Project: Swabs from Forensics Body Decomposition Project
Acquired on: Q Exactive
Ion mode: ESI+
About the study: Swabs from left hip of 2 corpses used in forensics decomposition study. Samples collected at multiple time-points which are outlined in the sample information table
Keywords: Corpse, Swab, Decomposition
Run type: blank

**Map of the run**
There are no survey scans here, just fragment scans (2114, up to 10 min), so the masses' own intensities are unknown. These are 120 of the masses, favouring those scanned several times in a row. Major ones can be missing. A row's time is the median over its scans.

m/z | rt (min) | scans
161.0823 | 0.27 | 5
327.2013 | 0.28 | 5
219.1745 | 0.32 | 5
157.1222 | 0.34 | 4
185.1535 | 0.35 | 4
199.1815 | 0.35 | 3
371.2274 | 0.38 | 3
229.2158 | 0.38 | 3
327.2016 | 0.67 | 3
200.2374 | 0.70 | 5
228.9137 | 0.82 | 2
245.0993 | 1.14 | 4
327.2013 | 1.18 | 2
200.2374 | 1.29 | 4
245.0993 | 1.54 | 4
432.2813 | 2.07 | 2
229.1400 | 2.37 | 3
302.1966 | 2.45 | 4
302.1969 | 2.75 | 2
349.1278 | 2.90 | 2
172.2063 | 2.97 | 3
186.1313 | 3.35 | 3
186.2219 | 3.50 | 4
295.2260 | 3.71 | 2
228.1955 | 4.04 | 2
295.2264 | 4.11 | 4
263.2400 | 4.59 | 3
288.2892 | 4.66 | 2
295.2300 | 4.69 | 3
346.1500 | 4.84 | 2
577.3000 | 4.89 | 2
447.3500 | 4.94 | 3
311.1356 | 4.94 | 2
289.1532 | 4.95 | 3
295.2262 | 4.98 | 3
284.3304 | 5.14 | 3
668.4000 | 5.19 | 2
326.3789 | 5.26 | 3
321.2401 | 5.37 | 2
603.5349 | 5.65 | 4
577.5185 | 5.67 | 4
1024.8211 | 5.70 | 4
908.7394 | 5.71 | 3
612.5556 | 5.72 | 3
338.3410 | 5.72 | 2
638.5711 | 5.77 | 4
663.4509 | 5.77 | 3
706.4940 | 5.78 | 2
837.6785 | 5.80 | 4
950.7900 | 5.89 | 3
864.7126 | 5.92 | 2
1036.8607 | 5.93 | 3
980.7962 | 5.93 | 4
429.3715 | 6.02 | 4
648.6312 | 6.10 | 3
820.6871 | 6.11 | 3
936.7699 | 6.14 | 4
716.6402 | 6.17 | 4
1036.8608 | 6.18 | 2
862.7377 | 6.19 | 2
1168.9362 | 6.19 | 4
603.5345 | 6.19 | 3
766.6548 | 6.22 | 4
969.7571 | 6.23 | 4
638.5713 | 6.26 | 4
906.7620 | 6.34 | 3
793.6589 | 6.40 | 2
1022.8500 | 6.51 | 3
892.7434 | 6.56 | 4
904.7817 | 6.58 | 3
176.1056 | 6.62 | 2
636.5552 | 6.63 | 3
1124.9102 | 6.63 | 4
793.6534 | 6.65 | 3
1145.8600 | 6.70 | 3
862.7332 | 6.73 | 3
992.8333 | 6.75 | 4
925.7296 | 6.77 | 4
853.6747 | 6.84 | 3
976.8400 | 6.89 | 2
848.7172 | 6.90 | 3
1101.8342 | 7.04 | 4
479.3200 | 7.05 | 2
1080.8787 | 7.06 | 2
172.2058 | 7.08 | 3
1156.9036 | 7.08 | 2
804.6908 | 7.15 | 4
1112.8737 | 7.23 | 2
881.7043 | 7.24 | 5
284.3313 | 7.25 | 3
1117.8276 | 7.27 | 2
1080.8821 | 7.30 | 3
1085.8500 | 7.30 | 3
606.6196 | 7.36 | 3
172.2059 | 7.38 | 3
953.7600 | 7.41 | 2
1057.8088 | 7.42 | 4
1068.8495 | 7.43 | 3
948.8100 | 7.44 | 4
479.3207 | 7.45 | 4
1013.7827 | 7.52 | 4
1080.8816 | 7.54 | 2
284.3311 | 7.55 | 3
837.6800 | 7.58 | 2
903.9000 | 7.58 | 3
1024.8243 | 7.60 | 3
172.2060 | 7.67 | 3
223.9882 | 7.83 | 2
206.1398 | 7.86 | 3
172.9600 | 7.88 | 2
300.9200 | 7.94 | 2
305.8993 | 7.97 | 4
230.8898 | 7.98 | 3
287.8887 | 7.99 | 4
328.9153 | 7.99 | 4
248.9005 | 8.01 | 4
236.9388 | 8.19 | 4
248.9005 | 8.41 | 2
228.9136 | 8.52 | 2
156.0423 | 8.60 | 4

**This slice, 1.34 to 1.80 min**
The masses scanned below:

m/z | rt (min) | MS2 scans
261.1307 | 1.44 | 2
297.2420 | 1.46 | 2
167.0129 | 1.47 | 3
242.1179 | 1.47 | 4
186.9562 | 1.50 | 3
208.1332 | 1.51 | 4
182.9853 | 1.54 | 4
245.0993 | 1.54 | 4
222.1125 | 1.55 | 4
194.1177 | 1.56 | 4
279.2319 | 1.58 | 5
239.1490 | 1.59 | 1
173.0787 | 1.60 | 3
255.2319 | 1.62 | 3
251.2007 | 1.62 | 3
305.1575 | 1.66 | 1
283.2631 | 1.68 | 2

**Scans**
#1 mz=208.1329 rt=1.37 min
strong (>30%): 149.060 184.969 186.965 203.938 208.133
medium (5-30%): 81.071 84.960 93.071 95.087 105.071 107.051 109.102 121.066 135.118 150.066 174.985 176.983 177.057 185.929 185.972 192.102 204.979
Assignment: Best ion formula, uncertain: C12H18NO2+. Some main peaks are unassigned, so the spectrum may be mixed.

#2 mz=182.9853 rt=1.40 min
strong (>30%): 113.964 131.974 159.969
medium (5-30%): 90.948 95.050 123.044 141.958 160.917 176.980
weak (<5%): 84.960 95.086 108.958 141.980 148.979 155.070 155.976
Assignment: Reads as inorganic or metal-containing ion. Confidence 0.80.

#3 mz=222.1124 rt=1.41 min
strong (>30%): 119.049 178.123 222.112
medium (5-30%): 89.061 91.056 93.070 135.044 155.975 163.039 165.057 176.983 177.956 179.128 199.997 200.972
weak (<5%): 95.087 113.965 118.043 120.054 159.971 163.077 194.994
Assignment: Composition C12H16NO3+; not identified further. Confidence 0.96.
Peaks:
  91.056: C7H7+ loss of C5H9NO3
  93.070: C7H9+ loss of C5H7NO3
  95.087: C7H11+ loss of C5H5NO3
  119.049: C8H7O+ loss of C4H9NO2
  135.044: C8H7O2+ loss of C4H9NO
  163.039: C9H7O3+ loss of C3H9N
  178.123: C11H16NO+ loss of CO2
  222.112: C12H16NO3+ precursor

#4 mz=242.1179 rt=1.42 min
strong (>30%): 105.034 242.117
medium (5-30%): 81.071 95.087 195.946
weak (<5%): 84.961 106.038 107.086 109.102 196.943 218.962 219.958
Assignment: Tentative formulas, best first: C15H16NO2+, score 0.83. Top candidate: [M+H]+ of C15H15NO2. If C15H16NO2+: assigned product ions: 105.034 C7H5O+, 95.087 C7H11+, 81.071 C6H9+.

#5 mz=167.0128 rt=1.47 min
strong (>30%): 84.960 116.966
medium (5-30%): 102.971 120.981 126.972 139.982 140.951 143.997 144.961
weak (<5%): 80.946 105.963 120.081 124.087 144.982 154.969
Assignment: Reads as inorganic or metal-containing ion. Confidence 0.80.

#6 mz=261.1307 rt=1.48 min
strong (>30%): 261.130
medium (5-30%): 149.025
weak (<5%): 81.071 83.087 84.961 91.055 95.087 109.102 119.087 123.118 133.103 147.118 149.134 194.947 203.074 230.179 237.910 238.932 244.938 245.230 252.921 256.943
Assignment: Composition C10H22NaO6+; not identified further. Another ion of the same compound would help confirm this.

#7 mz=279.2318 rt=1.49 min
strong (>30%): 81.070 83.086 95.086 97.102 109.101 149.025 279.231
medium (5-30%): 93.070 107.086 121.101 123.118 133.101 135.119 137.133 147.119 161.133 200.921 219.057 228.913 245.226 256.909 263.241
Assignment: Composition C18H31O2+; not identified further. Confidence 1.00.
Peaks:
  81.070: C6H9+ loss of C12H22O2
  83.086: C6H11+ loss of C12H20O2
  93.070: C7H9+ loss of C11H22O2
  95.086: C7H11+ loss of C11H20O2
  97.102: C7H13+ loss of C11H18O2
  107.086: C8H11+ loss of C10H20O2
  109.101: C8H13+ loss of C10H18O2
  121.101: C9H13+ loss of C9H18O2
  123.118: C9H15+ loss of C9H16O2
  133.101: C10H13+ loss of C8H18O2
  137.133: C10H17+ loss of C8H14O2
  147.119: C11H15+ loss of C7H16O2
  161.133: C12H17+ loss of C6H14O2
  279.231: C18H31O2+ precursor

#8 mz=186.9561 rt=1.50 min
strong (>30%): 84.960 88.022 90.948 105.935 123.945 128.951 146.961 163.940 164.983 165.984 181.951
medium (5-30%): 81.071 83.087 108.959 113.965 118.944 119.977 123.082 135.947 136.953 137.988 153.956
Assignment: Reads as inorganic or metal-containing ion. Confidence 0.80.

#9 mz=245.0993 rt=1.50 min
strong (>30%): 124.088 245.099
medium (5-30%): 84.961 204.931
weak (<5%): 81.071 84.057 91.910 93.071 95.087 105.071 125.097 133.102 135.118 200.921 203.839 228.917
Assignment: Level 4: C15H17OS+.
Peaks:
  81.071: C6H9+ loss of C9H8OS
  93.071: C7H9+ loss of C8H8OS
  95.087: C7H11+ loss of C8H6OS
  105.071: C8H9+ loss of C7H8OS
  133.102: C10H13+ loss of C5H4OS
  245.099: C15H17OS+ precursor

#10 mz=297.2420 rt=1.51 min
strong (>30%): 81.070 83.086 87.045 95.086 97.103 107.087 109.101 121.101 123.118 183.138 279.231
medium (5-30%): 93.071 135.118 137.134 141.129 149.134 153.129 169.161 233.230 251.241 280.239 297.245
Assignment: Composition C18H33O3+; not identified further. Confidence 1.00.
Peaks:
  81.070: C6H9+
  83.086: C6H11+
  87.045: C4H7O2+
  93.071: C7H9+
  95.086: C7H11+
  97.103: C7H13+
  107.087: C8H11+ loss of C10H22O3
  109.101: C8H13+ loss of C10H20O3
  121.101: C9H13+ loss of C9H20O3
  123.118: C9H15+ loss of C9H18O3
  135.118: C10H15+ loss of C8H18O3
  137.134: C10H17+ loss of C8H16O3
  141.129: C9H17O+ loss of C9H16O2
  149.134: C11H17+ loss of C7H16O3
  169.161: C11H21O+ loss of C7H12O2
  183.138: C11H19O2+ loss of C7H14O
  279.231: C18H31O2+ loss of H2O
  297.245: C18H33O3+ precursor

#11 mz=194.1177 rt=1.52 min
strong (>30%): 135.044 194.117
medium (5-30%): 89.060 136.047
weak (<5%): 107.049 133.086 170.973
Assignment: Composition C11H16NO2+; not identified further. Confidence 0.99.
Peaks:
  107.049: C7H7O+ loss of C4H9NO
  135.044: C8H7O2+ loss of C3H9N
  194.117: C11H16NO2+ precursor

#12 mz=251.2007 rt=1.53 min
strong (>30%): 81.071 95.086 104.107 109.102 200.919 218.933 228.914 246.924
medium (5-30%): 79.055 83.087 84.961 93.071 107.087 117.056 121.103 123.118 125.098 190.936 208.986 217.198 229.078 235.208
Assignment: Fragments with one fitting formula: 123.118 C9H15+, 121.103 C9H13+, 109.102 C8H13+, 95.086 C7H11+, 93.071 C7H9+, 83.087 C6H11+, 81.071 C6H9+, 79.055 C6H7+.

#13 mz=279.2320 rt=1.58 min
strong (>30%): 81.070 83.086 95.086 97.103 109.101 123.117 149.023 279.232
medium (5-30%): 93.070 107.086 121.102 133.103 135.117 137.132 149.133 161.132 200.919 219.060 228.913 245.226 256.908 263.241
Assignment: Composition C18H31O2+; not identified further. Confidence 1.00.
Peaks:
  81.070: C6H9+ loss of C12H22O2
  83.086: C6H11+ loss of C12H20O2
  93.070: C7H9+ loss of C11H22O2
  95.086: C7H11+ loss of C11H20O2
  97.103: C7H13+ loss of C11H18O2
  107.086: C8H11+ loss of C10H20O2
  109.101: C8H13+ loss of C10H18O2
  121.102: C9H13+ loss of C9H18O2
  123.117: C9H15+ loss of C9H16O2
  133.103: C10H13+ loss of C8H18O2
  135.117: C10H15+ loss of C8H16O2
  137.132: C10H17+ loss of C8H14O2
  149.133: C11H17+ loss of C7H14O2
  161.132: C12H17+ loss of C6H14O2
  279.232: C18H31O2+ precursor

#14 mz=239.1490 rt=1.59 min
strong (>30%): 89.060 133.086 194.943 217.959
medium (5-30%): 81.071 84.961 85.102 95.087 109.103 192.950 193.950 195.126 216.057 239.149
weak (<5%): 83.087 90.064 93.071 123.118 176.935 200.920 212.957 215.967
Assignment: Likely pentaethylene glycol, OCCOCCOCCOCCOCCO or a close isomer (C10H22O6, [M+H]+). Confidence 0.81. Class: Organooxygen compounds.
Peaks:
  81.071: C6H9+
  83.087: C6H11+
  85.102: C6H13+ loss of C4H10O6
  89.060: C4H9O2+ loss of C6H14O4
  93.071: C7H9+
  95.087: C7H11+
  109.103: C8H13+
  133.086: C6H13O3+ loss of C4H10O3
  239.149: C10H23O6+ precursor
Possible structures for C10H22O6 [M+H]+ (probability):
  pentaethylene glycol, OCCOCCOCCOCCOCCO 38%
  something else 62%

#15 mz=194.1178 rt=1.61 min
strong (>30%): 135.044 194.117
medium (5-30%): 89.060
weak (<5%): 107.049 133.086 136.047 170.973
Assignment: Composition C11H16NO2+; not identified further. Confidence 0.99.
Peaks:
  107.049: C7H7O+ loss of C4H9NO
  135.044: C8H7O2+ loss of C3H9N
  194.117: C11H16NO2+ precursor

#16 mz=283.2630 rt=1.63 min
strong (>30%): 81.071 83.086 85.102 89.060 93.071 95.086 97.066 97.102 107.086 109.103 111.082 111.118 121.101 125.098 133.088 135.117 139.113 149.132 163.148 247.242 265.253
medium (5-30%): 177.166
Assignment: Composition C18H35O2+; not identified further. Confidence 1.00.
Peaks:
  81.071: C6H9+
  83.086: C6H11+
  85.102: C6H13+ loss of C12H22O2
  93.071: C7H9+
  95.086: C7H11+ loss of C11H24O2
  97.066: C6H9O+ loss of C12H26O
  97.102: C7H13+ loss of C11H22O2
  107.086: C8H11+
  109.103: C8H13+ loss of C10H22O2
  111.082: C7H11O+ loss of C11H24O
  111.118: C8H15+ loss of C10H20O2
  121.101: C9H13+
  125.098: C8H13O+ loss of C10H22O
  135.117: C10H15+
  139.113: C9H15O+ loss of C9H20O
  149.132: C11H17+
  247.242: C18H31+ loss of 2 H2O
  265.253: C18H33O+ loss of H2O

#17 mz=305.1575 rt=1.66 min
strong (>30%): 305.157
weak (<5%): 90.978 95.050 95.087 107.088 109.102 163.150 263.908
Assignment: Composition C12H26NaO7+; not identified further. Confidence 0.96. Class: Organooxygen compounds. Another ion of the same compound would help confirm this.
Peaks:
  95.050: C6H7O+
  95.087: C7H11+
  109.102: C8H13+
  163.150: C12H19+
  305.157: C12H26NaO7+ precursor

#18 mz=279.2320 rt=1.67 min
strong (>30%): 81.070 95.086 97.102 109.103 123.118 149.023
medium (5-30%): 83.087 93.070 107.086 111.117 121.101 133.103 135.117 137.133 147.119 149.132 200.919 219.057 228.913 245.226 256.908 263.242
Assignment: Composition C18H31O2+; not identified further. Confidence 1.00.
Peaks:
  81.070: C6H9+ loss of C12H22O2
  83.087: C6H11+ loss of C12H20O2
  93.070: C7H9+ loss of C11H22O2
  95.086: C7H11+ loss of C11H20O2
  97.102: C7H13+ loss of C11H18O2
  107.086: C8H11+ loss of C10H20O2
  109.103: C8H13+ loss of C10H18O2
  111.117: C8H15+ loss of C10H16O2
  121.101: C9H13+ loss of C9H18O2
  123.118: C9H15+ loss of C9H16O2
  135.117: C10H15+ loss of C8H16O2
  137.133: C10H17+ loss of C8H14O2
  147.119: C11H15+ loss of C7H16O2
  149.132: C11H17+ loss of C7H14O2

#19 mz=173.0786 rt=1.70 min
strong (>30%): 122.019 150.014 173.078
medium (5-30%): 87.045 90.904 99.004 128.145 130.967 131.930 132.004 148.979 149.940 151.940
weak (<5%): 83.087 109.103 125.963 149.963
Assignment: Best ion formula, uncertain: C6H14NaO4+. The call may need more than this one scan. Some main peaks are unassigned, so the spectrum may be mixed.

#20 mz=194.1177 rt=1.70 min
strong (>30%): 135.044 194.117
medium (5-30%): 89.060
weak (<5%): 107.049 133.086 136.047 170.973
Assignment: Composition C11H16NO2+; not identified further. Confidence 0.99.
Peaks:
  107.049: C7H7O+ loss of C4H9NO
  135.044: C8H7O2+ loss of C3H9N
  194.117: C11H16NO2+ precursor

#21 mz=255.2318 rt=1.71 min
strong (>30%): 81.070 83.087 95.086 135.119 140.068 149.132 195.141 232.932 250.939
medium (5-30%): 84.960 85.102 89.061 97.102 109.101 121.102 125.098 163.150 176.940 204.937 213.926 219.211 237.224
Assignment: Composition C16H31O2+; not identified further. Some main peaks are unassigned, so the spectrum may be mixed.

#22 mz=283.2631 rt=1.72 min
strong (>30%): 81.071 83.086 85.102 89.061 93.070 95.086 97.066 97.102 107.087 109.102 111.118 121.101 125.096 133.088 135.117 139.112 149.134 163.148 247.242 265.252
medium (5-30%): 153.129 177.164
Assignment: Composition C18H35O2+; not identified further. Confidence 1.00.
Peaks:
  81.071: C6H9+
  83.086: C6H11+
  85.102: C6H13+ loss of C12H22O2
  93.070: C7H9+
  95.086: C7H11+ loss of C11H24O2
  97.066: C6H9O+ loss of C12H26O
  97.102: C7H13+ loss of C11H22O2
  107.087: C8H11+
  109.102: C8H13+ loss of C10H22O2
  111.118: C8H15+ loss of C10H20O2
  121.101: C9H13+
  125.096: C8H13O+ loss of C10H22O
  135.117: C10H15+
  139.112: C9H15O+ loss of C9H20O
  149.134: C11H17+
  247.242: C18H31+ loss of 2 H2O
  265.252: C18H33O+ loss of H2O

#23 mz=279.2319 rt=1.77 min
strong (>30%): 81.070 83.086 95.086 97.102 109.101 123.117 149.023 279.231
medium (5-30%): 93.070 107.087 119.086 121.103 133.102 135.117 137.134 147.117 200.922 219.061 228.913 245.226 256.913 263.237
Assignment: Composition C18H31O2+; not identified further. Confidence 1.00.
Peaks:
  81.070: C6H9+ loss of C12H22O2
  83.086: C6H11+ loss of C12H20O2
  93.070: C7H9+ loss of C11H22O2
  95.086: C7H11+ loss of C11H20O2
  97.102: C7H13+ loss of C11H18O2
  107.087: C8H11+ loss of C10H20O2
  109.101: C8H13+ loss of C10H18O2
  119.086: C9H11+ loss of C9H20O2
  121.103: C9H13+ loss of C9H18O2
  123.117: C9H15+ loss of C9H16O2
  133.102: C10H13+ loss of C8H18O2
  135.117: C10H15+ loss of C8H16O2
  137.134: C10H17+ loss of C8H14O2
  147.117: C11H15+ loss of C7H16O2
  279.231: C18H31O2+ precursor

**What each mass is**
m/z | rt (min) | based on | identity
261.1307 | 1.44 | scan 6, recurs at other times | probably C10H22NaO6+ (perhaps background, or a peak's tail)
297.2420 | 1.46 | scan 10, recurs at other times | C18H33O3+ (perhaps background, or a peak's tail)
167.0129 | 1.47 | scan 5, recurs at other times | probably an inorganic or metal-containing ion (perhaps background, or a peak's tail)
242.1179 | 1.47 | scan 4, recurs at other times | no label (perhaps background, or a peak's tail)
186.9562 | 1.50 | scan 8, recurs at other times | probably an inorganic or metal-containing ion (perhaps background, or a peak's tail)
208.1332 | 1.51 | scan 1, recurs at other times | tentatively C12H18NO2+ (the spectrum may be mixed) (perhaps background, or a peak's tail)
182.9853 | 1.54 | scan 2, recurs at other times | probably an inorganic or metal-containing ion (perhaps background, or a peak's tail)
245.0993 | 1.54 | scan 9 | C15H17OS+
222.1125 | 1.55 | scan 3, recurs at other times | C12H16NO3+ (perhaps background, or a peak's tail)
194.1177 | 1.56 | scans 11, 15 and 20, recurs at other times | C11H16NO2+ (perhaps background, or a peak's tail)
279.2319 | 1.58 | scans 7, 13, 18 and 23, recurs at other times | C18H31O2+ (perhaps background, or a peak's tail)
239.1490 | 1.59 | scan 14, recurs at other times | likely pentaethylene glycol or an isomer, C10H22O6 [M+H]+, usually a lab contaminant (perhaps background, or a peak's tail)
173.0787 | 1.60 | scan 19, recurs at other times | tentatively C6H14NaO4+ (the spectrum may be mixed) (perhaps background, or a peak's tail)
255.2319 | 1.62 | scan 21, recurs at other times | probably C16H31O2+ (the spectrum may be mixed) (perhaps background, or a peak's tail)
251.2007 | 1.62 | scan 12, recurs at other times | no label (perhaps background, or a peak's tail)
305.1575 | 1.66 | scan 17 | probably C12H26NaO7+
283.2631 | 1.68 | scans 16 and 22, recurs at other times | C18H35O2+ (perhaps background, or a peak's tail)